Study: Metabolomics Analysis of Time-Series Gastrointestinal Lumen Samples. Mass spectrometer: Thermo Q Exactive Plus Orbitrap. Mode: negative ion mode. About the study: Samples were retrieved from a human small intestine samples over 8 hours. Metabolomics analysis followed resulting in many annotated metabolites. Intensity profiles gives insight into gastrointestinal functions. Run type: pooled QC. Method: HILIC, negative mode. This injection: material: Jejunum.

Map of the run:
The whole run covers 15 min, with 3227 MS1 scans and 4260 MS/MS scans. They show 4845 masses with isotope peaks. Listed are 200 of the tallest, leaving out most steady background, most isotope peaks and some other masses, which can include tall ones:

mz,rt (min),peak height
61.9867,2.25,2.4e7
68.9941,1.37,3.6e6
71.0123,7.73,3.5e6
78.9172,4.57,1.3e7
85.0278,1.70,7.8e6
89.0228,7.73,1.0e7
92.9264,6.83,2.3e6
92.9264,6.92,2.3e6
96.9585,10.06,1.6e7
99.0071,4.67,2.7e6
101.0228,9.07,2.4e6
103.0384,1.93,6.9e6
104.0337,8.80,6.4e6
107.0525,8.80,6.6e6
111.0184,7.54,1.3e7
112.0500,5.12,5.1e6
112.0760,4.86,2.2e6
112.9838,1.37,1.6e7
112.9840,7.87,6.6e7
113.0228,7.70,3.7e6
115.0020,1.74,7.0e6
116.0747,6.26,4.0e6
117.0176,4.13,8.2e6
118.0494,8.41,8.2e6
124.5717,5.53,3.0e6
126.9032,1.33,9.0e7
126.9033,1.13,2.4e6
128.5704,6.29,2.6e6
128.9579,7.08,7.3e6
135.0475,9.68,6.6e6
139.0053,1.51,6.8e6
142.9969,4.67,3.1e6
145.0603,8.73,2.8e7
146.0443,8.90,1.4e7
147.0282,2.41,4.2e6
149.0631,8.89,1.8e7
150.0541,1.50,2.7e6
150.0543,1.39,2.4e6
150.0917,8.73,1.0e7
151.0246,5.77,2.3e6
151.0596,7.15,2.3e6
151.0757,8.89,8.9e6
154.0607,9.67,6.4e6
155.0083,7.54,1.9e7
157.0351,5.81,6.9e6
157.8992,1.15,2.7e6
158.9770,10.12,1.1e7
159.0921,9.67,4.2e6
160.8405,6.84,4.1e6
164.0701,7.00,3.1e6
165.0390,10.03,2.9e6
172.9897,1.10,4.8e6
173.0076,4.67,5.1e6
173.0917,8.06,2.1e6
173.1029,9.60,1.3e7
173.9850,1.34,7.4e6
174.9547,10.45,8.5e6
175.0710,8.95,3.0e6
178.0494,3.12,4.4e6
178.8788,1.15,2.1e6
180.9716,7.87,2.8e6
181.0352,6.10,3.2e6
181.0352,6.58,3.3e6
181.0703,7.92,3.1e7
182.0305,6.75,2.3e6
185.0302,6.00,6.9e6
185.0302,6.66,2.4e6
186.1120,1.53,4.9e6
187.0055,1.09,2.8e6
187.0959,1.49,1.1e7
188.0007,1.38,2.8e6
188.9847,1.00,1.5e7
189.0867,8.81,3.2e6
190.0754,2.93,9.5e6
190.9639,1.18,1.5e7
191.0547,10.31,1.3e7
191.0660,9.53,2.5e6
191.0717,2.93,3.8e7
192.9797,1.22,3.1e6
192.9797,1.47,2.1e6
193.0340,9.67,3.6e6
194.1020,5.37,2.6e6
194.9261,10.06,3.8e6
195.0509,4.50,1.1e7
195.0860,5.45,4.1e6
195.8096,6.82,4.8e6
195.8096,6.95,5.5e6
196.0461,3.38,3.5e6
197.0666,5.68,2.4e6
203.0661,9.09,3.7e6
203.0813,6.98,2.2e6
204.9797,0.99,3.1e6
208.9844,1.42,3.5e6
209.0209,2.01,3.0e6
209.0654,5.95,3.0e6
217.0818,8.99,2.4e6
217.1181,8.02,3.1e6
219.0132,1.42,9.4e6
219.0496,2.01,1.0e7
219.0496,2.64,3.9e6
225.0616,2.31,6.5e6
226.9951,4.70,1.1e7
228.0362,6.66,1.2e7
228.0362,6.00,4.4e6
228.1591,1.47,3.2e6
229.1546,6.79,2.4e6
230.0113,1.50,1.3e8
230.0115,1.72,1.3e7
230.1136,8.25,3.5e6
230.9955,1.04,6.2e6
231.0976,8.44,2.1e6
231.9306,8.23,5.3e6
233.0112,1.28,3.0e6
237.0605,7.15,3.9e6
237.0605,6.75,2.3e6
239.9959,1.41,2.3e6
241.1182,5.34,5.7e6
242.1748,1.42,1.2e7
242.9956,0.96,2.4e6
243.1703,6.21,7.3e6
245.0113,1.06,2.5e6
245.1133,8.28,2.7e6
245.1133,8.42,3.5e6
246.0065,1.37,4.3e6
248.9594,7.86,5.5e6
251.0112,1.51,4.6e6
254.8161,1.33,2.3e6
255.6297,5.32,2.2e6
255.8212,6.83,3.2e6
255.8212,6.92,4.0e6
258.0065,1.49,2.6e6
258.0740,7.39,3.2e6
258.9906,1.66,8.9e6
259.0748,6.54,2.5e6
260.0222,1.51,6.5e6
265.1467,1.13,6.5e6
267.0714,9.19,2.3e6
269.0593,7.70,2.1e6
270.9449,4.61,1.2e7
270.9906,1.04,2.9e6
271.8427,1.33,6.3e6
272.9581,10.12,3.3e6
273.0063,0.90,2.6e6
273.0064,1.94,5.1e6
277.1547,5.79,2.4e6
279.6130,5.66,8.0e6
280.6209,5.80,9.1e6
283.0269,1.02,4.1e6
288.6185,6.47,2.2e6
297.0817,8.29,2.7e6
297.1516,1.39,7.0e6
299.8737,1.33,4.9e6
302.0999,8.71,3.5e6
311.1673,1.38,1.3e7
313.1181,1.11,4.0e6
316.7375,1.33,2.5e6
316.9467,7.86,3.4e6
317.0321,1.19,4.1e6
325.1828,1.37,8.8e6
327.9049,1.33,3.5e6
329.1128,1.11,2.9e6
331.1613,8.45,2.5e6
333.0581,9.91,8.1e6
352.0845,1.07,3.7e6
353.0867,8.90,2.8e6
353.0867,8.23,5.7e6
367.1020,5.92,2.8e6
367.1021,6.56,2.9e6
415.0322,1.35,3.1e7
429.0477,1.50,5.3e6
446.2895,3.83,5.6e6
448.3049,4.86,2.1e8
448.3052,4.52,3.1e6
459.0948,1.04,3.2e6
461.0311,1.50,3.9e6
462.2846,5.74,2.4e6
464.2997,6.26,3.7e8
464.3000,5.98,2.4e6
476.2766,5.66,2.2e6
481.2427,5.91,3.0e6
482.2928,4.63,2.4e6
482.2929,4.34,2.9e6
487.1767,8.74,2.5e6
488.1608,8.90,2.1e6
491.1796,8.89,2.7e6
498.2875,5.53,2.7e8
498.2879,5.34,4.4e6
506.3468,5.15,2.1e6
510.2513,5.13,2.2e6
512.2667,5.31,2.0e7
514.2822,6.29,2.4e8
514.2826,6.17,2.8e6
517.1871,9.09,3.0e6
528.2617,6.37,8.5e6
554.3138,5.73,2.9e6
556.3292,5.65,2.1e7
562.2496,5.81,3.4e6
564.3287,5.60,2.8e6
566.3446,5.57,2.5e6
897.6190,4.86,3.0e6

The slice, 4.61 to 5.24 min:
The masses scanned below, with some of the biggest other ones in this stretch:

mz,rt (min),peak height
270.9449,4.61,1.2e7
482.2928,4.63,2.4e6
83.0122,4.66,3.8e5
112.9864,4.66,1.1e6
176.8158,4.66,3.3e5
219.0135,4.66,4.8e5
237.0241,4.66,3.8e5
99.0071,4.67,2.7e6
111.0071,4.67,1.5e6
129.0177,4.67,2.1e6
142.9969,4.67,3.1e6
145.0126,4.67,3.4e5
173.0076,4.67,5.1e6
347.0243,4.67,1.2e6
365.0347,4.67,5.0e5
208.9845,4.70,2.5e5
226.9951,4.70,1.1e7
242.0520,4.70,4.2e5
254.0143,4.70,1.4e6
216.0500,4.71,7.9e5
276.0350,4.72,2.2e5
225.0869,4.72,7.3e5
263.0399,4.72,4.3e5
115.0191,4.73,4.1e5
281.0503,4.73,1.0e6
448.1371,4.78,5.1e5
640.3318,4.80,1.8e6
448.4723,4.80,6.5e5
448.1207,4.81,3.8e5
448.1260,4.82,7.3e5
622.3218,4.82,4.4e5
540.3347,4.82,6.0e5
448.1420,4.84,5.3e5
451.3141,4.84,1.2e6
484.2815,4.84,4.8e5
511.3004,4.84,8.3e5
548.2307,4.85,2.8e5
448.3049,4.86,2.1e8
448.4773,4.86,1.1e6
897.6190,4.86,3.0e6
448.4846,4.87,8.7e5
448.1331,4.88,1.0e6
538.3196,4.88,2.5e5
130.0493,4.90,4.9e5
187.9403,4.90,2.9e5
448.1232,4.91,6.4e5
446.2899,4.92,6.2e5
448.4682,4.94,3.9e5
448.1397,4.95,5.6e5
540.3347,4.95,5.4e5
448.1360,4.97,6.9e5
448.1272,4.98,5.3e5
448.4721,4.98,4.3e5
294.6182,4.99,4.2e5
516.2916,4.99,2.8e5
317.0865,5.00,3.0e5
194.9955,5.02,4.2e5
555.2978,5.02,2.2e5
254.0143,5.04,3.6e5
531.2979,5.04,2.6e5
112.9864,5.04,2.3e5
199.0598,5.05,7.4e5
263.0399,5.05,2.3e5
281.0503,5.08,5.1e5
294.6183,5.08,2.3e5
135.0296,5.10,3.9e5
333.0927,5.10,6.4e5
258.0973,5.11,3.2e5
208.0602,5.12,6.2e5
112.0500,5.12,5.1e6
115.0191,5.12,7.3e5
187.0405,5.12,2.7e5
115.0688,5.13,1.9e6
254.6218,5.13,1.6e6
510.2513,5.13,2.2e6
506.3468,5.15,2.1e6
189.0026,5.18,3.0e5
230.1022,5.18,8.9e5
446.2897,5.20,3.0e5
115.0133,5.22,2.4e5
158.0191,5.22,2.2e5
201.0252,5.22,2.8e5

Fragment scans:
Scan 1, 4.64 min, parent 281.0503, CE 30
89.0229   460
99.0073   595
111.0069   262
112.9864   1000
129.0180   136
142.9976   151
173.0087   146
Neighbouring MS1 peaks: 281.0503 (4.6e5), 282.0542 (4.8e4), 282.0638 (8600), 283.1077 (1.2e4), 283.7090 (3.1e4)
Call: Best ion formula, uncertain: C9H13O10-.
Candidates for C9H14O10 [M-H]-, with the chance of each:
  2,3,5-trihydroxy-4-(2-hydroxypropanoyloxy)hexanedioic acid, CC(O)C(=O)OC(C(O)C(=O)O)C(O)C(O)C(=O)O: 0.06
  O=C(O)CC(O)(CC(=O)OC(O)C(O)CO)C(=O)O: 0.04
  O=C(O)C(C(=O)O)C1(O)OC(CO)C(O)C(O)C1O (in silico): 0.03
  other: 0.87
Fragment ions:
  m/z 89.0229 C3H5O3- (C6H8O7 lost)
  m/z 99.0073 C4H3O3- (C5H10O7 lost)
  m/z 111.0069 C5H3O3- (C4H10O7 lost)
  m/z 112.9864 C4HO4- (C5H12O6 lost)
  m/z 129.0180 C5H5O4- (C4H8O6 lost)
  m/z 142.9976 C5H3O5- (C4H10O5 lost)
  m/z 173.0087 C6H5O6- (C3H8O4 lost)

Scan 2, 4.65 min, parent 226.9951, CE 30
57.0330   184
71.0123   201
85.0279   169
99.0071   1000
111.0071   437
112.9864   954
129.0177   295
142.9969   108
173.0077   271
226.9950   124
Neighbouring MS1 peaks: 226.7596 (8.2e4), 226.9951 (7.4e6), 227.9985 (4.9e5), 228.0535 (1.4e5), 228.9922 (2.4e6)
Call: C6H8ClO7-; most likely C6H9ClO7 as [M-H]-. No structure assigned.
Candidates, with the chance of each:
  O=C1OC(C(O)CO)C2(O)OC12O as [M+Cl]-: 0.08
  5-[(1S)-1,2-dihydroxyethyl]-4-hydroperoxyoxolane-2,3-dione, O=C1OC(C(O)CO)C(OO)C1=O as [M+Cl]-: 0.07
  5-[(1S)-1,2-dihydroxyethyl]-3,3-dihydroxyoxolane-2,4-dione, O=C1OC(C(O)CO)C(=O)C1(O)O as [M+Cl]-: 0.06
  O=C(O)C(O)C(O)C(Cl)C(O)C(=O)O as [M-H]- (in silico): 0.04
  other: 0.75
Fragment ions:
  m/z 57.0330 C3H5O- (C3H3ClO6 lost)
  m/z 71.0123 C3H3O2- (C3H5ClO5 lost)
  m/z 85.0279 C4H5O2- (C2H3ClO5 lost)
  m/z 99.0071 C4H3O3- (C2H5ClO4 lost)
  m/z 111.0071 C5H3O3-
  m/z 112.9864 C4HO4-
  m/z 129.0177 C5H5O4- (CH3ClO3 lost)
  m/z 142.9969 C5H3O5-
  m/z 173.0077 C6H5O6-
  m/z 226.9950 C6H8ClO7- precursor

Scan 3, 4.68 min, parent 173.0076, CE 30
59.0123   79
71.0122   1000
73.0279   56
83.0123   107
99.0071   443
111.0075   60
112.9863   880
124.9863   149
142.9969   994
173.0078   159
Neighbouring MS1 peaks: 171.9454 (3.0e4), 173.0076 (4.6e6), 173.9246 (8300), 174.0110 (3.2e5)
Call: Appears at about the same time as scan 2, whose fragments include this mass, so it may be a piece broken off in the ion source. Going by this scan only: C6H6O6, seen as [M-H]-. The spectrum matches Dehydroascorbic acid, O=C1OC(C(O)CO)C(=O)C1=O (MSI level 2).
Fragment ions:
  m/z 59.0123 C2H3O2- acetate or sugar cross-ring ion
  m/z 71.0122 C3H3O2- (C3H2O4 lost)
  m/z 73.0279 C3H5O2- (C3O4 lost)
  m/z 83.0123 C4H3O2- (C2H2O4 lost)
  m/z 99.0071 C4H3O3- (C2H2O3 lost)
  m/z 111.0075 C5H3O3- (CH2O3 lost)
  m/z 112.9863 C4HO4- (piece *C1OC(=O)C(=O)C1=O)
  m/z 142.9969 C5H3O5- (CH2O lost)
  m/z 173.0078 C6H5O6- precursor

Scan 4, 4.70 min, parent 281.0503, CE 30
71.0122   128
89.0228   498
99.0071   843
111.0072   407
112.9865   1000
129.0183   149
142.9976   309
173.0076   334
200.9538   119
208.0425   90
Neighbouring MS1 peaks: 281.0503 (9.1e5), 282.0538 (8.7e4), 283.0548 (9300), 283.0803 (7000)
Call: Best ion formula, uncertain: C9H13O10-.
Candidates for C9H14O10 [M-H]-, with the chance of each:
  2,3,5-trihydroxy-4-(2-hydroxypropanoyloxy)hexanedioic acid, CC(O)C(=O)OC(C(O)C(=O)O)C(O)C(O)C(=O)O: 0.06
  O=C(O)CC(O)(CC(=O)OC(O)C(O)CO)C(=O)O: 0.04
  O=C(O)C(C(=O)O)C1(O)OC(CO)C(O)C(O)C1O (in silico): 0.03
  other: 0.87
Fragment ions:
  m/z 71.0122 C3H3O2-
  m/z 89.0228 C3H5O3- (C6H8O7 lost)
  m/z 99.0071 C4H3O3- (C5H10O7 lost)
  m/z 111.0072 C5H3O3- (C4H10O7 lost)
  m/z 112.9865 C4HO4- (C5H12O6 lost)
  m/z 129.0183 C5H5O4- (C4H8O6 lost)
  m/z 142.9976 C5H3O5- (C4H10O5 lost)
  m/z 173.0076 C6H5O6- (C3H8O4 lost)

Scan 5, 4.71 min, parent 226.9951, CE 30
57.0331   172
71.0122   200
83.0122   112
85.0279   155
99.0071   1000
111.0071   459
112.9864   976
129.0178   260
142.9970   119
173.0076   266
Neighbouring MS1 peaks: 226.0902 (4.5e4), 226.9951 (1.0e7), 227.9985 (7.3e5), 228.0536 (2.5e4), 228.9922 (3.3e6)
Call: C6H8ClO7-; most likely C6H9ClO7 as [M-H]-. No structure assigned.
Candidates, with the chance of each:
  O=C1OC(C(O)CO)C2(O)OC12O as [M+Cl]-: 0.08
  5-[(1S)-1,2-dihydroxyethyl]-4-hydroperoxyoxolane-2,3-dione, O=C1OC(C(O)CO)C(OO)C1=O as [M+Cl]-: 0.07
  5-[(1S)-1,2-dihydroxyethyl]-3,3-dihydroxyoxolane-2,4-dione, O=C1OC(C(O)CO)C(=O)C1(O)O as [M+Cl]-: 0.06
  O=C(O)C(O)C(O)C(Cl)C(O)C(=O)O as [M-H]- (in silico): 0.04
  other: 0.75
Fragment ions:
  m/z 57.0331 C3H5O- (C3H3ClO6 lost)
  m/z 71.0122 C3H3O2- (C3H5ClO5 lost)
  m/z 83.0122 C4H3O2- (C2H5ClO5 lost)
  m/z 85.0279 C4H5O2- (C2H3ClO5 lost)
  m/z 99.0071 C4H3O3- (C2H5ClO4 lost)
  m/z 111.0071 C5H3O3-
  m/z 112.9864 C4HO4-
  m/z 129.0178 C5H5O4- (CH3ClO3 lost)
  m/z 142.9970 C5H3O5-
  m/z 173.0076 C6H5O6-

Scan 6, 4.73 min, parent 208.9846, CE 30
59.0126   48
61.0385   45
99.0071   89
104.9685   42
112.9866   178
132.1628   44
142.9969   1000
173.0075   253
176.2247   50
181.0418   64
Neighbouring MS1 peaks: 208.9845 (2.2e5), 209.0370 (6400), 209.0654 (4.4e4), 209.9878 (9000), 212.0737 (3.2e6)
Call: Elutes with scan 3, and together they fit one molecule, C6H6O6, as [M-H]- there and [M+Cl]- here. [M+Cl]- of C6H6O6, probably Dehydroascorbic acid, O=C1OC(C(O)CO)C(=O)C1=O.
Candidates for C6H6O6 [M+Cl]-, with the chance of each:
  Dehydroascorbic acid, O=C1OC(C(O)CO)C(=O)C1=O: 0.79
  other: 0.21
Fragment ions:
  m/z 59.0126 C2H3O2- acetate or sugar cross-ring ion
  m/z 99.0071 C4H3O3- (C2H3ClO3 lost)
  m/z 112.9866 C4HO4- (piece *C1OC(=O)C(=O)C1=O)
  m/z 142.9969 C5H3O5- (piece *C(O)C1OC(=O)C(=O)C1=O)
  m/z 173.0075 C6H5O6- (HCl lost)

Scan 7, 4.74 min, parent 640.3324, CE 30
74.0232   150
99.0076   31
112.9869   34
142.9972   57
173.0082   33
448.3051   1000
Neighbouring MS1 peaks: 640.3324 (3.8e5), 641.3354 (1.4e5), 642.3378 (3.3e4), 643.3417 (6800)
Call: By mass alone: 142.9972 C5H3O5-, 74.0232 C2H4NO2-. Formula candidates: C32H50NO12-, score 0.31.

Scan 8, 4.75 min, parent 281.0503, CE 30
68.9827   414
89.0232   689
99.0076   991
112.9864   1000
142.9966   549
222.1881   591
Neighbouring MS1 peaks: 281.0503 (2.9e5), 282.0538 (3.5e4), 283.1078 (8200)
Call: Best ion formula, uncertain: C9H13O10-. This ion alone may not settle the call.
Fragment ions:
  m/z 89.0232 C3H5O3- (C6H8O7 lost)
  m/z 99.0076 C4H3O3- (C5H10O7 lost)
  m/z 112.9864 C4HO4- (C5H12O6 lost)
  m/z 142.9966 C5H3O5- (C4H10O5 lost)

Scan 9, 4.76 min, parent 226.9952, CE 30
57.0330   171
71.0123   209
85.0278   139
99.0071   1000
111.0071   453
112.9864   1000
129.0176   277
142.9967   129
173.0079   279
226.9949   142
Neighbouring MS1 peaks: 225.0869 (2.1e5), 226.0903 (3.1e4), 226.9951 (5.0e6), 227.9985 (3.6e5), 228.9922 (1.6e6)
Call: C6H8ClO7-; most likely C6H9ClO7 as [M-H]-. No structure assigned.
Candidates, with the chance of each:
  O=C1OC(C(O)CO)C2(O)OC12O as [M+Cl]-: 0.08
  5-[(1S)-1,2-dihydroxyethyl]-4-hydroperoxyoxolane-2,3-dione, O=C1OC(C(O)CO)C(OO)C1=O as [M+Cl]-: 0.07
  5-[(1S)-1,2-dihydroxyethyl]-3,3-dihydroxyoxolane-2,4-dione, O=C1OC(C(O)CO)C(=O)C1(O)O as [M+Cl]-: 0.06
  O=C(O)C(O)C(O)C(Cl)C(O)C(=O)O as [M-H]- (in silico): 0.04
  other: 0.75
Fragment ions:
  m/z 57.0330 C3H5O- (C3H3ClO6 lost)
  m/z 71.0123 C3H3O2- (C3H5ClO5 lost)
  m/z 85.0278 C4H5O2- (C2H3ClO5 lost)
  m/z 99.0071 C4H3O3- (C2H5ClO4 lost)
  m/z 111.0071 C5H3O3-
  m/z 112.9864 C4HO4-
  m/z 129.0176 C5H5O4- (CH3ClO3 lost)
  m/z 142.9967 C5H3O5-
  m/z 173.0079 C6H5O6-
  m/z 226.9949 C6H8ClO7- precursor

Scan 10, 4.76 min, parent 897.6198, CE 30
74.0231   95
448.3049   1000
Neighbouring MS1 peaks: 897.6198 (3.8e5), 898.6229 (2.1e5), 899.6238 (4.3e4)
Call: Best ion formula, uncertain: C52H85N2O10-.
Fragment ions:
  m/z 74.0231 C2H4NO2-

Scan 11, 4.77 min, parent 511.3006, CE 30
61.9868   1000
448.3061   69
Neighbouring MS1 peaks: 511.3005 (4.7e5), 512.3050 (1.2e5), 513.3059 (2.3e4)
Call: Formula candidates: C26H43N2O8-, score 0.17.

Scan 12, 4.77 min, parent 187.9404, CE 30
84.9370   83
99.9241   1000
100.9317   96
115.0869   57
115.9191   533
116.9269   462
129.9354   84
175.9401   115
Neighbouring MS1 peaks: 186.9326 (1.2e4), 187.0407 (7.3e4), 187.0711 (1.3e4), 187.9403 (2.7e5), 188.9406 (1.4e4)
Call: Reads as inorganic or metal-containing ion.

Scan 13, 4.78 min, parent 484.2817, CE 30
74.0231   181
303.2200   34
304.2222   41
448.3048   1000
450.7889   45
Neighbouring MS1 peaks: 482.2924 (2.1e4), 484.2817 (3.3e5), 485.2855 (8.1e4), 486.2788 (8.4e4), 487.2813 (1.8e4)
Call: Tentatively Glycoursodeoxycholic acid, CC(CCC(=O)NCC(=O)O)C1CCC2C3C(O)CC4CC(O)CCC4(C)C3CCC12C or a related isomer (C26H43NO5, [M+Cl]-). This scan alone may not settle the call.
Fragment ions:
  m/z 74.0231 C2H4NO2-
  m/z 448.3048 C26H42NO5- (HCl lost)

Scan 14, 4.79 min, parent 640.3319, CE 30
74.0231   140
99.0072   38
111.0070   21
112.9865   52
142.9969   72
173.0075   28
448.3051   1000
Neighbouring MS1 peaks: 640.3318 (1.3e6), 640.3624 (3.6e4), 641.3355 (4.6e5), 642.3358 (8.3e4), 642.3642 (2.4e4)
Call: By mass alone: 142.9969 C5H3O5-, 74.0231 C2H4NO2-. Formula candidates: C32H50NO12-, score 0.38.

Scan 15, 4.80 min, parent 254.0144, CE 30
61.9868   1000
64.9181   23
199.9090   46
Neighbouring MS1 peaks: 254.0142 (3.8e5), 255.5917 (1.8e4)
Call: Reads as inorganic or metal-containing ion.

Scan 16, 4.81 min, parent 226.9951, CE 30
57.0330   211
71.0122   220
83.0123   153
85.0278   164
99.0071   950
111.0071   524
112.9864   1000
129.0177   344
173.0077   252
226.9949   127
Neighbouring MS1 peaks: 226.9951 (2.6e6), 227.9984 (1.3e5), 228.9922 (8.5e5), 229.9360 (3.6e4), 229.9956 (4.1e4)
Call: C6H8ClO7-; most likely C6H9ClO7 as [M-H]-. No structure assigned.
Candidates, with the chance of each:
  O=C1OC(C(O)CO)C2(O)OC12O as [M+Cl]-: 0.08
  5-[(1S)-1,2-dihydroxyethyl]-4-hydroperoxyoxolane-2,3-dione, O=C1OC(C(O)CO)C(OO)C1=O as [M+Cl]-: 0.07
  5-[(1S)-1,2-dihydroxyethyl]-3,3-dihydroxyoxolane-2,4-dione, O=C1OC(C(O)CO)C(=O)C1(O)O as [M+Cl]-: 0.06
  O=C(O)C(O)C(O)C(Cl)C(O)C(=O)O as [M-H]- (in silico): 0.04
  other: 0.75
Fragment ions:
  m/z 57.0330 C3H5O- (C3H3ClO6 lost)
  m/z 71.0122 C3H3O2- (C3H5ClO5 lost)
  m/z 83.0123 C4H3O2- (C2H5ClO5 lost)
  m/z 85.0278 C4H5O2- (C2H3ClO5 lost)
  m/z 99.0071 C4H3O3- (C2H5ClO4 lost)
  m/z 111.0071 C5H3O3-
  m/z 112.9864 C4HO4-
  m/z 129.0177 C5H5O4- (CH3ClO3 lost)
  m/z 173.0077 C6H5O6-
  m/z 226.9949 C6H8ClO7- precursor

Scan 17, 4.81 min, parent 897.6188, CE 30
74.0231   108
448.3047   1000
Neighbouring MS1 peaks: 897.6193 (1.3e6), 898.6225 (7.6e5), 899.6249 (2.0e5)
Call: Elutes with scan 13, and the two masses fit one molecule, C26H43NO5, as [M+Cl]- there and [2M-H]- here. The ion is then C52H85N2O10-.
Fragment ions:
  m/z 74.0231 C2H4NO2-

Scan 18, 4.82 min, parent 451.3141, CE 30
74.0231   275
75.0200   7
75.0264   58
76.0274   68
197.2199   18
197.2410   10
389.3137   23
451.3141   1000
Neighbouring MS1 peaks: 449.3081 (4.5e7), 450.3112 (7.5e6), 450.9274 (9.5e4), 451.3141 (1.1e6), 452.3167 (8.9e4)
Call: By mass alone: 74.0231 C2H4NO2-. Formula candidates: C25H43N2O5-, score 0.23.

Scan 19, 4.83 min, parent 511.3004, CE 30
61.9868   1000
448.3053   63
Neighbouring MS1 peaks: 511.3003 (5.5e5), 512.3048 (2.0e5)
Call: Elutes with scan 13, and the two masses fit one molecule, C26H43NO5, as [M+Cl]- there and [M+NO3]- here. Without that clue: Formula candidates: C26H43N2O8-, score 0.21.

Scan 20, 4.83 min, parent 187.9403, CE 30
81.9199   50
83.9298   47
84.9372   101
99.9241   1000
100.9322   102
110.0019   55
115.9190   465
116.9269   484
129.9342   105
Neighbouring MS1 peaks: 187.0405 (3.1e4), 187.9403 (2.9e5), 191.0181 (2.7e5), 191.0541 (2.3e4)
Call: Reads as inorganic or metal-containing ion.

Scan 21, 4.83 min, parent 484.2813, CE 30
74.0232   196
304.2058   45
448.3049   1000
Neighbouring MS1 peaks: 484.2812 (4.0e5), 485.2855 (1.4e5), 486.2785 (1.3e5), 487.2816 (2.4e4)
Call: Likely Glycoursodeoxycholic acid, CC(CCC(=O)NCC(=O)O)C1CCC2C3C(O)CC4CC(O)CCC4(C)C3CCC12C or a close isomer (C26H43NO5, [M+Cl]-).
Candidates for C26H43NO5 [M+Cl]-, with the chance of each:
  Glycoursodeoxycholic acid, CC(CCC(=O)NCC(=O)O)C1CCC2C3C(O)CC4CC(O)CCC4(C)C3CCC12C: 0.14
  glycodeoxycholic acid, CC(CCC(=O)NCC(=O)O)C1CCC2C3CCC4CC(O)CCC4(C)C3CC(O)C12C: 0.14
  other: 0.72
Fragment ions:
  m/z 74.0232 C2H4NO2-
  m/z 448.3049 C26H42NO5- (HCl lost)

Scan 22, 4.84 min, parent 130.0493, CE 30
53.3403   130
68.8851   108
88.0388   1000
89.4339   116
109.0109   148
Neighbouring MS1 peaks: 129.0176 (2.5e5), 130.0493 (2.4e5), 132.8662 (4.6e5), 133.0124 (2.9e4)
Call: Best ion formula, uncertain: C5H8NO3-.
Candidates for C5H9NO3 [M-H]-, with the chance of each:
  N-acetylalanine, CC(=O)NC(C)C(=O)O: 0.34
  2-(1-hydroxyethenylamino)propanoic acid, C=C(O)NC(C)C(=O)O: 0.03
  other: 0.63
Fragment ions:
  m/z 88.0388 C3H6NO2- (C2H2O lost)

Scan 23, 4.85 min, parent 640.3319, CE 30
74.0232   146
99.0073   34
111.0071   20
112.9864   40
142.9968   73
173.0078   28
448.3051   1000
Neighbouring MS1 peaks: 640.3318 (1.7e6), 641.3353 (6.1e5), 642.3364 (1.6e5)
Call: By mass alone: 142.9968 C5H3O5-, 74.0232 C2H4NO2-. Formula candidates: C32H50NO12-, score 0.37.

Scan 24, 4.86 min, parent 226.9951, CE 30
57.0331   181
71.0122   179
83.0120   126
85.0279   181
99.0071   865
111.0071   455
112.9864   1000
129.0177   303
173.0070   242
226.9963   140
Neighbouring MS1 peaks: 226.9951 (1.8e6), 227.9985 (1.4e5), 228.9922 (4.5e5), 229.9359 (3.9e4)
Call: C6H8ClO7-; most likely C6H9ClO7 as [M-H]-. No structure assigned.
Candidates, with the chance of each:
  O=C1OC(C(O)CO)C2(O)OC12O as [M+Cl]-: 0.08
  5-[(1S)-1,2-dihydroxyethyl]-4-hydroperoxyoxolane-2,3-dione, O=C1OC(C(O)CO)C(OO)C1=O as [M+Cl]-: 0.07
  5-[(1S)-1,2-dihydroxyethyl]-3,3-dihydroxyoxolane-2,4-dione, O=C1OC(C(O)CO)C(=O)C1(O)O as [M+Cl]-: 0.06
  O=C(O)C(O)C(O)C(Cl)C(O)C(=O)O as [M-H]- (in silico): 0.04
  other: 0.75
Fragment ions:
  m/z 57.0331 C3H5O- (C3H3ClO6 lost)
  m/z 71.0122 C3H3O2- (C3H5ClO5 lost)
  m/z 83.0120 C4H3O2- (C2H5ClO5 lost)
  m/z 85.0279 C4H5O2- (C2H3ClO5 lost)
  m/z 99.0071 C4H3O3- (C2H5ClO4 lost)
  m/z 111.0071 C5H3O3-
  m/z 112.9864 C4HO4-
  m/z 129.0177 C5H5O4- (CH3ClO3 lost)
  m/z 173.0070 C6H5O6-
  m/z 226.9963 C6H8ClO7- precursor

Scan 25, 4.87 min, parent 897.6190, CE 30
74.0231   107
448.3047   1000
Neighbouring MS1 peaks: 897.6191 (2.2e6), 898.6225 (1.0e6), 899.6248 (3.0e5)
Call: Elutes with scan 21, and together they fit one molecule, C26H43NO5, as [M+Cl]- there and [2M-H]- here. That would make the ion C52H85N2O10-.
Fragment ions:
  m/z 74.0231 C2H4NO2-

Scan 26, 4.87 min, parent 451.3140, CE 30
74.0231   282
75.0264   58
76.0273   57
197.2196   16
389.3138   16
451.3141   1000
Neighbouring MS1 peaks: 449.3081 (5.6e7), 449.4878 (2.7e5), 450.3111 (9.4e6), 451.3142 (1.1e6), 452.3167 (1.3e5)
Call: By mass alone: 74.0231 C2H4NO2-. Formula candidates: C25H43N2O5-, score 0.11.

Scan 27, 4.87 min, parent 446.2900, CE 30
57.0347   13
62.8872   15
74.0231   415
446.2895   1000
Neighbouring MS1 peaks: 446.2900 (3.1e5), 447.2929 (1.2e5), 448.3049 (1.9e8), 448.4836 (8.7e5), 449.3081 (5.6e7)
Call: Best ion formula, uncertain: C26H40NO5-.
Candidates for C26H41NO5 [M-H]-, with the chance of each:
  7-oxo-glycolithocholate, CC(CCC(=O)NCC(=O)O)C1CCC2C3C(=O)CC4CC(O)CCC4(C)C3CCC12C: 0.47
  other: 0.53
Fragment ions:
  m/z 74.0231 C2H4NO2-
  m/z 446.2895 C26H40NO5- precursor

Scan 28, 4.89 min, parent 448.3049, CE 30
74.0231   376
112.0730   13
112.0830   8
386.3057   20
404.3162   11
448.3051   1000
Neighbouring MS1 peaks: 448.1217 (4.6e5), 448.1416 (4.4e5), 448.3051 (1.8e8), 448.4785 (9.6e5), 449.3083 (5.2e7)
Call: Appears at about the same time as scan 21, and together they fit one molecule, C26H43NO5, as [M+Cl]- there and [M-H]- here. [M-H]- of C26H43NO5: Glycoursodeoxycholic acid, CC(CCC(=O)NCC(=O)O)C1CCC2C3C(O)CC4CC(O)CCC4(C)C3CCC12C, or an isomer much like it.
Fragment ions:
  m/z 74.0231 C2H4NO2-
  m/z 386.3057 C25H40NO2- (CH2O3 lost)
  m/z 448.3051 C26H42NO5- precursor

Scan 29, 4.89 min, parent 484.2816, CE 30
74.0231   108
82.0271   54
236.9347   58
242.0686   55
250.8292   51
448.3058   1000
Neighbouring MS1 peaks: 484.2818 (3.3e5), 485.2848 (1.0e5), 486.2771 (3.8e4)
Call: C26H43ClNO5-; most likely C26H43NO5 as [M+Cl]-. No structure assigned. This scan alone may not settle the call.
Candidates for C26H43NO5 [M+Cl]-, with the chance of each:
  glycodeoxycholic acid, CC(CCC(=O)NCC(=O)O)C1CCC2C3CCC4CC(O)CCC4(C)C3CC(O)C12C: 0.29
  Glycoursodeoxycholic acid, CC(CCC(=O)NCC(=O)O)C1CCC2C3C(O)CC4CC(O)CCC4(C)C3CCC12C: 0.16
  Glycohyodeoxycholic acid, CC(CCC(=O)NCC(=O)O)C1CCC2C3CC(O)C4CC(O)CCC4(C)C3CCC12C: 0.04
  other: 0.51
Fragment ions:
  m/z 74.0231 C2H4NO2-
  m/z 448.3058 C26H42NO5- (HCl lost)

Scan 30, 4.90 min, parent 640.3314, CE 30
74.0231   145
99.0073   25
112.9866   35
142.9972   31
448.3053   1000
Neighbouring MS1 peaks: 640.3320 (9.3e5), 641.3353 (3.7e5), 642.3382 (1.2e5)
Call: By mass alone: 74.0231 C2H4NO2-. Formula candidates: C32H50NO12-, score 0.35.

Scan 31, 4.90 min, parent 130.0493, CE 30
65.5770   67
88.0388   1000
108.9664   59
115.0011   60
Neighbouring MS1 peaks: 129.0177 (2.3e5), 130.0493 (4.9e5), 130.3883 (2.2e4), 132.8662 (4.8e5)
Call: C5H8NO3-; most likely C5H9NO3 as [M-H]-. No structure assigned. This scan alone may not settle the call.
Candidates for C5H9NO3 [M-H]-, with the chance of each:
  N-acetylalanine, CC(=O)NC(C)C(=O)O: 0.19
  N-Acetyl-beta-alanine, CC(=O)NCCC(=O)O: 0.05
  2-[acetyl(methyl)amino]acetic acid, CC(=O)N(C)CC(=O)O: 0.04
  other: 0.72
Fragment ions:
  m/z 88.0388 C3H6NO2- (C2H2O lost)

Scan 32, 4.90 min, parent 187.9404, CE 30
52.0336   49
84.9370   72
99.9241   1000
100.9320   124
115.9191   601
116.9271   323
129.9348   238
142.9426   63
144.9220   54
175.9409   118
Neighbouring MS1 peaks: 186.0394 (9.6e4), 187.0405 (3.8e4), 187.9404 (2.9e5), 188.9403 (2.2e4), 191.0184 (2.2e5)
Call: Reads as inorganic or metal-containing ion.

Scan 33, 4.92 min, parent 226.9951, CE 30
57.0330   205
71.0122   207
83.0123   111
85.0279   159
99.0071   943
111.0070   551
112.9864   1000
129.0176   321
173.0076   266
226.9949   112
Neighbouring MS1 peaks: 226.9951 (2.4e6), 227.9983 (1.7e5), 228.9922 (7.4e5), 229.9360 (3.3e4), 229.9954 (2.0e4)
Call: C6H8ClO7-; most likely C6H9ClO7 as [M-H]-. No structure assigned.
Candidates, with the chance of each:
  O=C1OC(C(O)CO)C2(O)OC12O as [M+Cl]-: 0.08
  5-[(1S)-1,2-dihydroxyethyl]-4-hydroperoxyoxolane-2,3-dione, O=C1OC(C(O)CO)C(OO)C1=O as [M+Cl]-: 0.07
  5-[(1S)-1,2-dihydroxyethyl]-3,3-dihydroxyoxolane-2,4-dione, O=C1OC(C(O)CO)C(=O)C1(O)O as [M+Cl]-: 0.06
  O=C(O)C(O)C(O)C(Cl)C(O)C(=O)O as [M-H]- (in silico): 0.04
  other: 0.75
Fragment ions:
  m/z 57.0330 C3H5O- (C3H3ClO6 lost)
  m/z 71.0122 C3H3O2- (C3H5ClO5 lost)
  m/z 83.0123 C4H3O2- (C2H5ClO5 lost)
  m/z 85.0279 C4H5O2- (C2H3ClO5 lost)
  m/z 99.0071 C4H3O3- (C2H5ClO4 lost)
  m/z 111.0070 C5H3O3-
  m/z 112.9864 C4HO4-
  m/z 129.0176 C5H5O4- (CH3ClO3 lost)
  m/z 173.0076 C6H5O6-
  m/z 226.9949 C6H8ClO7- precursor

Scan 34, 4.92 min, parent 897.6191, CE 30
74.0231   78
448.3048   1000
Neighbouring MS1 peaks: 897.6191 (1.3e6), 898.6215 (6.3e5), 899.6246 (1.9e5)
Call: Elutes with scan 21, and together they fit one molecule, C26H43NO5, as [M+Cl]- there and [2M-H]- here. That would make the ion C52H85N2O10-.
Fragment ions:
  m/z 74.0231 C2H4NO2-

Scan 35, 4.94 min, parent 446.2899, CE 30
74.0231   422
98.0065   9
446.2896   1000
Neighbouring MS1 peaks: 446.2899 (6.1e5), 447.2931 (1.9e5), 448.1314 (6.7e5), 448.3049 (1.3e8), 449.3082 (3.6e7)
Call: Best ion formula, uncertain: C26H40NO5-. Likely class: Steroids and steroid derivatives.
Fragment ions:
  m/z 74.0231 C2H4NO2-
  m/z 446.2896 C26H40NO5- precursor

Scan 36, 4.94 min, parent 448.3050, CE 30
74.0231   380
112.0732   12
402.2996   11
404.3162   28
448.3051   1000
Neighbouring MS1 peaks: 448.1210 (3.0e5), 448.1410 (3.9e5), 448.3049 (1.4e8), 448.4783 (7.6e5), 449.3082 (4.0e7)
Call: Elutes with scan 21, and the two masses fit one molecule, C26H43NO5, as [M+Cl]- there and [M-H]- here. [M-H]- of C26H43NO5: Glycoursodeoxycholic acid, CC(CCC(=O)NCC(=O)O)C1CCC2C3C(O)CC4CC(O)CCC4(C)C3CCC12C, or an isomer much like it.
Fragment ions:
  m/z 74.0231 C2H4NO2-
  m/z 404.3162 C25H42NO3- (CO2 lost)
  m/z 448.3051 C26H42NO5- precursor

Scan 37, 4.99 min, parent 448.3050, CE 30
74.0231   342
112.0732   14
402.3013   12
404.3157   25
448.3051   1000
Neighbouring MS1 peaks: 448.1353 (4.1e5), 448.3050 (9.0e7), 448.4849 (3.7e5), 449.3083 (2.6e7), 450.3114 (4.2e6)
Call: Elutes with scan 21, and the two masses fit one molecule, C26H43NO5, as [M+Cl]- there and [M-H]- here. So this ion is probably C26H42NO5-.
Fragment ions:
  m/z 74.0231 C2H4NO2-
  m/z 404.3157 C25H42NO3- (CO2 lost)
  m/z 448.3051 C26H42NO5- precursor

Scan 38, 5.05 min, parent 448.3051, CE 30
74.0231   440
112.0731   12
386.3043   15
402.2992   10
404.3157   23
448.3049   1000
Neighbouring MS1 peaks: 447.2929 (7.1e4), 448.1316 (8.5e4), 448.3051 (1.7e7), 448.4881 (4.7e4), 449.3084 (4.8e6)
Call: This mass peaks at the same time as that of scan 21, and the two masses fit one molecule, C26H43NO5, as [M+Cl]- there and [M-H]- here. That would make the ion C26H42NO5-.
Fragment ions:
  m/z 74.0231 C2H4NO2-
  m/z 404.3157 C25H42NO3- (CO2 lost)
  m/z 448.3049 C26H42NO5- precursor

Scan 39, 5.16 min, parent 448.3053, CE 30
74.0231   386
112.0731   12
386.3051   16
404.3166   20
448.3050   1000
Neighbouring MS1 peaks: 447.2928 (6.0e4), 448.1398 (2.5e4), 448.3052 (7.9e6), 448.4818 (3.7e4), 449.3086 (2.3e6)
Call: This mass peaks at the same time as that of scan 21, and together they fit one molecule, C26H43NO5, as [M+Cl]- there and [M-H]- here. So this ion is probably C26H42NO5-.
Fragment ions:
  m/z 74.0231 C2H4NO2-
  m/z 386.3051 C25H40NO2- (CH2O3 lost)
  m/z 404.3166 C25H42NO3- (CO2 lost)
  m/z 448.3050 C26H42NO5- precursor

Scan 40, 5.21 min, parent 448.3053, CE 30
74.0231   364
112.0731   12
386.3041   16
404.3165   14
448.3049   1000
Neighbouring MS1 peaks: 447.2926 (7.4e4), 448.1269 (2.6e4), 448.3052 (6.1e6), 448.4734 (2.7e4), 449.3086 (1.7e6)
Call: This mass peaks at the same time as that of scan 21, and the two masses fit one molecule, C26H43NO5, as [M+Cl]- there and [M-H]- here. That would make the ion C26H42NO5-.
Fragment ions:
  m/z 74.0231 C2H4NO2-
  m/z 386.3041 C25H40NO2- (CH2O3 lost)
  m/z 448.3049 C26H42NO5- precursor

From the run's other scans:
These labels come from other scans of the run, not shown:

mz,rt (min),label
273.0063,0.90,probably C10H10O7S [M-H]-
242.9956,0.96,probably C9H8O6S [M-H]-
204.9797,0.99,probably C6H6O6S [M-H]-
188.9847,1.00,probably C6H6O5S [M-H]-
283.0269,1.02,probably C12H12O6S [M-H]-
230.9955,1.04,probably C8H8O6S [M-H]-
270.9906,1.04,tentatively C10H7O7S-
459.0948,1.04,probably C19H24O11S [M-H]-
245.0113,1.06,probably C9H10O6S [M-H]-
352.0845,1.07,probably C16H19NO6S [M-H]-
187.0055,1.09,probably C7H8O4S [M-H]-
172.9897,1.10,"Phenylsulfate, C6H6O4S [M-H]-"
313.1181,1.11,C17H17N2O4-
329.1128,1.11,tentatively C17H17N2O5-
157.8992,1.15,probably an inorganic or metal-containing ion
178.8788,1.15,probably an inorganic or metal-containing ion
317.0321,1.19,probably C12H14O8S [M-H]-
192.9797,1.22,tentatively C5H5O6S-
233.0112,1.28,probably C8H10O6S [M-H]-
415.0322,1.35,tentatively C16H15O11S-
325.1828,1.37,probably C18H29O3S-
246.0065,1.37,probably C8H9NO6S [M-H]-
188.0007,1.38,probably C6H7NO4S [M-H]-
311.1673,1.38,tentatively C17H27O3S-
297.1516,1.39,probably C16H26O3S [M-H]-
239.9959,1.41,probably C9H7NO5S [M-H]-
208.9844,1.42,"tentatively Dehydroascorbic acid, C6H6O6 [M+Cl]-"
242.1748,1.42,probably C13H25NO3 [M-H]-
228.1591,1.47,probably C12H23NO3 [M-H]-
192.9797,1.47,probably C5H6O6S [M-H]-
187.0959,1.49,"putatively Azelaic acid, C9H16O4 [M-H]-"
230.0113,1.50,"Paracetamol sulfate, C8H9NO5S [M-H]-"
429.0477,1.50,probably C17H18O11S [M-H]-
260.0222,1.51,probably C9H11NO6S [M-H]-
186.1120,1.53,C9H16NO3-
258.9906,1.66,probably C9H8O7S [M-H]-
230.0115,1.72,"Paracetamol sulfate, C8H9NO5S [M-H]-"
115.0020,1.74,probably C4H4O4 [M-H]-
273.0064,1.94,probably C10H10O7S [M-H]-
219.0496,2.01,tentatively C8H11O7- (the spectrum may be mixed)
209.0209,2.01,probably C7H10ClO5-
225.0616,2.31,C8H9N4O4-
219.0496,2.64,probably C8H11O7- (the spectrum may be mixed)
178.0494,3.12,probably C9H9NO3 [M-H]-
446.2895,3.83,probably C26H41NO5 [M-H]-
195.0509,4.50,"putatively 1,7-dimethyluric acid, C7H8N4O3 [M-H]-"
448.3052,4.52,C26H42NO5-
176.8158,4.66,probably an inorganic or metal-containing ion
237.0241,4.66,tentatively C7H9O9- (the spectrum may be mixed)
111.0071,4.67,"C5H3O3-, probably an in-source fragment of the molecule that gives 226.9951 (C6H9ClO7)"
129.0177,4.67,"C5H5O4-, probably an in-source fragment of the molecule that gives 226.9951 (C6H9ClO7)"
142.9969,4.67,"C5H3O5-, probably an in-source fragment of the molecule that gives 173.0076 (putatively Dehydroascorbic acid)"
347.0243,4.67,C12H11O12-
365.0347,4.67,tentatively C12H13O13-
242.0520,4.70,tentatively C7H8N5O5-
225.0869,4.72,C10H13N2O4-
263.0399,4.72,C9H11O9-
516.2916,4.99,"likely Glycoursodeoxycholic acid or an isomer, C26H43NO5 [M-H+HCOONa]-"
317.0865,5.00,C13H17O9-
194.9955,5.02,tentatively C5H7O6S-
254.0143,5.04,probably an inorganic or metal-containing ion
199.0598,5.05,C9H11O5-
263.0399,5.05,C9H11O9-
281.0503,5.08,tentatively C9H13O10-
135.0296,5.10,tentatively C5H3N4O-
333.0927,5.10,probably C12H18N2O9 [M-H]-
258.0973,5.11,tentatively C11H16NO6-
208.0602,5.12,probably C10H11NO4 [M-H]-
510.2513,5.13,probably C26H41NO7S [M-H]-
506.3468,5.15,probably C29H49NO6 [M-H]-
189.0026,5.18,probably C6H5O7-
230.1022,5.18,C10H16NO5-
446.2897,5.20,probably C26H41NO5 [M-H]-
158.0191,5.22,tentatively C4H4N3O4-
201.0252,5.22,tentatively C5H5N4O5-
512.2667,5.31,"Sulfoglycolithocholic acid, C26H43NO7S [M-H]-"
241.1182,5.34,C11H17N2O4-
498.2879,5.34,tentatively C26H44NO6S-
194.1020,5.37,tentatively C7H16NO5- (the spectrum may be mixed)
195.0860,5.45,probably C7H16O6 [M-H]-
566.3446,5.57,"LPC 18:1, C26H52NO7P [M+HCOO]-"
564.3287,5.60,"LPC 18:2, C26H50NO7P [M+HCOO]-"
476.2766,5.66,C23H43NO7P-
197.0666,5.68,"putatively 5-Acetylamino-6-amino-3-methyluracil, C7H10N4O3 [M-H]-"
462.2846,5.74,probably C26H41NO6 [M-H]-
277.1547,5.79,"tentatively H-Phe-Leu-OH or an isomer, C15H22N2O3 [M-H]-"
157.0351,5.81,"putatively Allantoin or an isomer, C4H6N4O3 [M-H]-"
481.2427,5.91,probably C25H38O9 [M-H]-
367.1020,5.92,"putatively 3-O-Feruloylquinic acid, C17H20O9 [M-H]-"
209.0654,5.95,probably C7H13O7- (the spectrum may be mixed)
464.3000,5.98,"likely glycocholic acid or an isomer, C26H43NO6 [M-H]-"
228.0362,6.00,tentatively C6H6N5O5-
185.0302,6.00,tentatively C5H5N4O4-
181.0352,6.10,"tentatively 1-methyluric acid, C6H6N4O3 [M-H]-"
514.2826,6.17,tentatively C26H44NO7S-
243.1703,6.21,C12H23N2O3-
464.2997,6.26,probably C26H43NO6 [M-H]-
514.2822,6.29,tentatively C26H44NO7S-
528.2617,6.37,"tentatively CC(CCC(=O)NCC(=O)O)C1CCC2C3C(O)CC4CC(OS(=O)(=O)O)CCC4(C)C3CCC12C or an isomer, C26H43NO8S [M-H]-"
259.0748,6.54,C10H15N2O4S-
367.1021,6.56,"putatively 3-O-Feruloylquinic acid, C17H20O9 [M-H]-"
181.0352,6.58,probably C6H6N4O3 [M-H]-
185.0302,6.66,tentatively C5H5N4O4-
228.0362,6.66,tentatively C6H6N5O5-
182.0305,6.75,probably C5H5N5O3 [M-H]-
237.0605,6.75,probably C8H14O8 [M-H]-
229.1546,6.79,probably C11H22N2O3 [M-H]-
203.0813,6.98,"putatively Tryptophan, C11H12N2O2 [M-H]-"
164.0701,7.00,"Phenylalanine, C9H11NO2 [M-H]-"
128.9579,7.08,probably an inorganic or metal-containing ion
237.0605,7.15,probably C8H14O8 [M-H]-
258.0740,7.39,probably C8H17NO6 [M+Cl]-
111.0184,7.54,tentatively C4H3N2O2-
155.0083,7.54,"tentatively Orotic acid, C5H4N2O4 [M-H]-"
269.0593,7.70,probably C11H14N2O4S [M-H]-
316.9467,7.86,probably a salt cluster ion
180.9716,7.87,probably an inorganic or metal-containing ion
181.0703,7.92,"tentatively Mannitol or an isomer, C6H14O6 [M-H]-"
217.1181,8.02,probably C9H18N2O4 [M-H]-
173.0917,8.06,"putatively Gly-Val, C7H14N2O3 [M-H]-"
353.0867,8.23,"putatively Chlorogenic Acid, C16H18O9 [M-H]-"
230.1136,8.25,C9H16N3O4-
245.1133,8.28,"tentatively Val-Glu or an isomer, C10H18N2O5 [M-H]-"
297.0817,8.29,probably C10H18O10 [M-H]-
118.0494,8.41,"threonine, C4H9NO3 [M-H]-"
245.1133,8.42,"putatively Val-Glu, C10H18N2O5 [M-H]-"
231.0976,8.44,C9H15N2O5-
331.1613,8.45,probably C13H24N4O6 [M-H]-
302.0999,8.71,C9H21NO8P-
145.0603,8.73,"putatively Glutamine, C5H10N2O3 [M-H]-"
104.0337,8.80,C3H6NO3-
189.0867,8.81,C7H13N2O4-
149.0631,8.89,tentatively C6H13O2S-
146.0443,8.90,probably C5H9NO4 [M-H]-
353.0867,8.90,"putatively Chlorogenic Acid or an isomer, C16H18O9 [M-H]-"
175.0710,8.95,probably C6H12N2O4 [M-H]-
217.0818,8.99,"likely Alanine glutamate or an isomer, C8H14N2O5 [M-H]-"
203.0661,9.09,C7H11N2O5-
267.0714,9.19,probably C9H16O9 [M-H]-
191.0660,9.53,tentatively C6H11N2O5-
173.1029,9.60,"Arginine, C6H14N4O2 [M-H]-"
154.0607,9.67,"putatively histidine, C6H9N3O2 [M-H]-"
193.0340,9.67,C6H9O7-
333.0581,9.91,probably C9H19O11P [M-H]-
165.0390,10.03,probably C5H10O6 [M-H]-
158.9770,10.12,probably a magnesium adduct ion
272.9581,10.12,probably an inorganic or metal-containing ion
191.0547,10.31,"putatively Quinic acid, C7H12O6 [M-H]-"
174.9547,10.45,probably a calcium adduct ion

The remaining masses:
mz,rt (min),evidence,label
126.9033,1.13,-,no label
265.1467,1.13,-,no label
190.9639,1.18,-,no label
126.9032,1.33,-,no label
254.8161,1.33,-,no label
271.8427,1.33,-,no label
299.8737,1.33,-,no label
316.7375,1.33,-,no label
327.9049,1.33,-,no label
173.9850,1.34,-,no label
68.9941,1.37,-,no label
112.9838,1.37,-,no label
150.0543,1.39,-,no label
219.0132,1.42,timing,probably [M+HCOO]- of the molecule that gives 208.9844 (tentatively Dehydroascorbic acid)
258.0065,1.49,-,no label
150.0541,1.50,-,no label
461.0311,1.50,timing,probably [2M-H]- of the molecule that gives 230.0113 (Paracetamol sulfate)
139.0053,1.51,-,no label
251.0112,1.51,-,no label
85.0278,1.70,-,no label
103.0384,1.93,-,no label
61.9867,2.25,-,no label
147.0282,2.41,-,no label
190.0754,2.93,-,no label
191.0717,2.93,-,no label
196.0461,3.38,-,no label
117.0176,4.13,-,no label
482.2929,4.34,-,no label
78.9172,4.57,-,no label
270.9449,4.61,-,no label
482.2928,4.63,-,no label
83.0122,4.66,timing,probably an in-source fragment of the molecule that gives 173.0076 (putatively Dehydroascorbic acid)
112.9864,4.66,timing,probably an in-source fragment of the molecule that gives 173.0076 (putatively Dehydroascorbic acid)
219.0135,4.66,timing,probably [M+HCOO]- of the molecule that gives 173.0076 (putatively Dehydroascorbic acid)
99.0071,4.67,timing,probably an in-source fragment of the molecule that gives 173.0076 (putatively Dehydroascorbic acid)
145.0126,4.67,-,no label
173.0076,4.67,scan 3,"putatively Dehydroascorbic acid, C6H6O6 [M-H]-"
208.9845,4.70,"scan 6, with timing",probably [M+Cl]- of the molecule that gives 173.0076 (putatively Dehydroascorbic acid)
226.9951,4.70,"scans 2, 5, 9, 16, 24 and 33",probably C6H9ClO7 [M-H]-
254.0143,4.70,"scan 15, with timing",probably [M+NO3]- of the molecule that gives 237.0241 (tentatively C6H8O7)
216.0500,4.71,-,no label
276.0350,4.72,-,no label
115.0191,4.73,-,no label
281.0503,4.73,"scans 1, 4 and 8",tentatively C9H13O10-
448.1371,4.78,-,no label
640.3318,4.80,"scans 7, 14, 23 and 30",no label
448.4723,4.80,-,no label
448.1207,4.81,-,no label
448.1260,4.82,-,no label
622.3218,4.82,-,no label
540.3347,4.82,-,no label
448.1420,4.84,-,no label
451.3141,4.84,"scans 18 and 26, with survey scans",probably an isotope peak of 448.3049
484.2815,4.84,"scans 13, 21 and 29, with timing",probably [M+Cl]- of the molecule that gives 448.3049 (Glycoursodeoxycholic acid or an isomer)
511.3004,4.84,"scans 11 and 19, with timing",probably [M+NO3]- of the molecule that gives 448.3049 (Glycoursodeoxycholic acid or an isomer)
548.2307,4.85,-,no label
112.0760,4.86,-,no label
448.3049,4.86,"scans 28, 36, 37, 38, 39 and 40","Glycoursodeoxycholic acid or an isomer, C26H43NO5 [M-H]-"
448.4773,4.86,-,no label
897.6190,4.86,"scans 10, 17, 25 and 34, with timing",probably [2M-H]- of the molecule that gives 448.3049 (Glycoursodeoxycholic acid or an isomer)
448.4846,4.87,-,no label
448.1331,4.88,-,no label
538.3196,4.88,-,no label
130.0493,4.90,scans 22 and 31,probably C5H9NO3 [M-H]-
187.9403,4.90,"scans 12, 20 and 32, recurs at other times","probably an inorganic or metal-containing ion (perhaps background, or a peak's tail)"
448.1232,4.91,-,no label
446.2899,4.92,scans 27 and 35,tentatively C26H40NO5-
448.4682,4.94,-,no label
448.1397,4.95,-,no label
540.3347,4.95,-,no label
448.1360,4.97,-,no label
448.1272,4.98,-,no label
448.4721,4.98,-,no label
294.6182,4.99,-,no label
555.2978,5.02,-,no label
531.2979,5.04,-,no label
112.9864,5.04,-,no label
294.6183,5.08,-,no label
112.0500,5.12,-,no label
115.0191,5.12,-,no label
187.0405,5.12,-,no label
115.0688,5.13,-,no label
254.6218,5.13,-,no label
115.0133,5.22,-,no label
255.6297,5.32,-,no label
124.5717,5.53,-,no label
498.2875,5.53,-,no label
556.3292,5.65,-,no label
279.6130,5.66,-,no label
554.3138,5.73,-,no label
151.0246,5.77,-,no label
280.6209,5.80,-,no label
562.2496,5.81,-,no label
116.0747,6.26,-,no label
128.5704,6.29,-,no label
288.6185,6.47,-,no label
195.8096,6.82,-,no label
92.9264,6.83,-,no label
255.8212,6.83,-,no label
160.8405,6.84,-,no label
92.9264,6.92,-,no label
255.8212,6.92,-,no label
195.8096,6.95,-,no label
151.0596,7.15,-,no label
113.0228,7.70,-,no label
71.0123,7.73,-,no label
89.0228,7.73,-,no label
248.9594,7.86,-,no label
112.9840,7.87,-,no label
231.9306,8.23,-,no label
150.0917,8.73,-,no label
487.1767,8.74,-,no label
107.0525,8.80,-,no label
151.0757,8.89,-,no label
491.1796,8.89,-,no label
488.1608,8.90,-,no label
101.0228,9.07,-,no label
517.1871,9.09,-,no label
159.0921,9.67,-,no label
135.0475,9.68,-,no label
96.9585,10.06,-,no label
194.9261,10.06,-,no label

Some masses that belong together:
- At 1.42 min, 2 masses probably come from one molecule, tentatively Dehydroascorbic acid (C6H6O6): 208.9844 [M+Cl]- and 219.0132 [M+HCOO]-.
- At 1.50 min, 2 masses probably come from one molecule, Paracetamol sulfate (C8H9NO5S): 230.0113 [M-H]- and 461.0311 [2M-H]-.
- At 4.66 min, 2 masses probably come from one molecule, C6H8O7: 237.0241 [M+HCOO]- and 254.0143 [M+NO3]-.
- At 4.67 min, 7 masses probably come from one molecule, putatively Dehydroascorbic acid (C6H6O6): 173.0076 [M-H]-, 219.0135 [M+HCOO]-, 208.9845 [M+Cl]-, 83.0122 fragment, 99.0071 fragment, 112.9864 fragment and 142.9969 fragment.
- At 4.70 min, 3 masses probably come from one molecule, C6H9ClO7: 226.9951 [M-H]-, 111.0071 fragment and 129.0177 fragment.
- At 4.86 min, 4 masses probably come from one molecule, Glycoursodeoxycholic acid or an isomer (C26H43NO5): 448.3049 [M-H]-, 484.2815 [M+Cl]-, 511.3004 [M+NO3]- and 897.6190 [2M-H]-.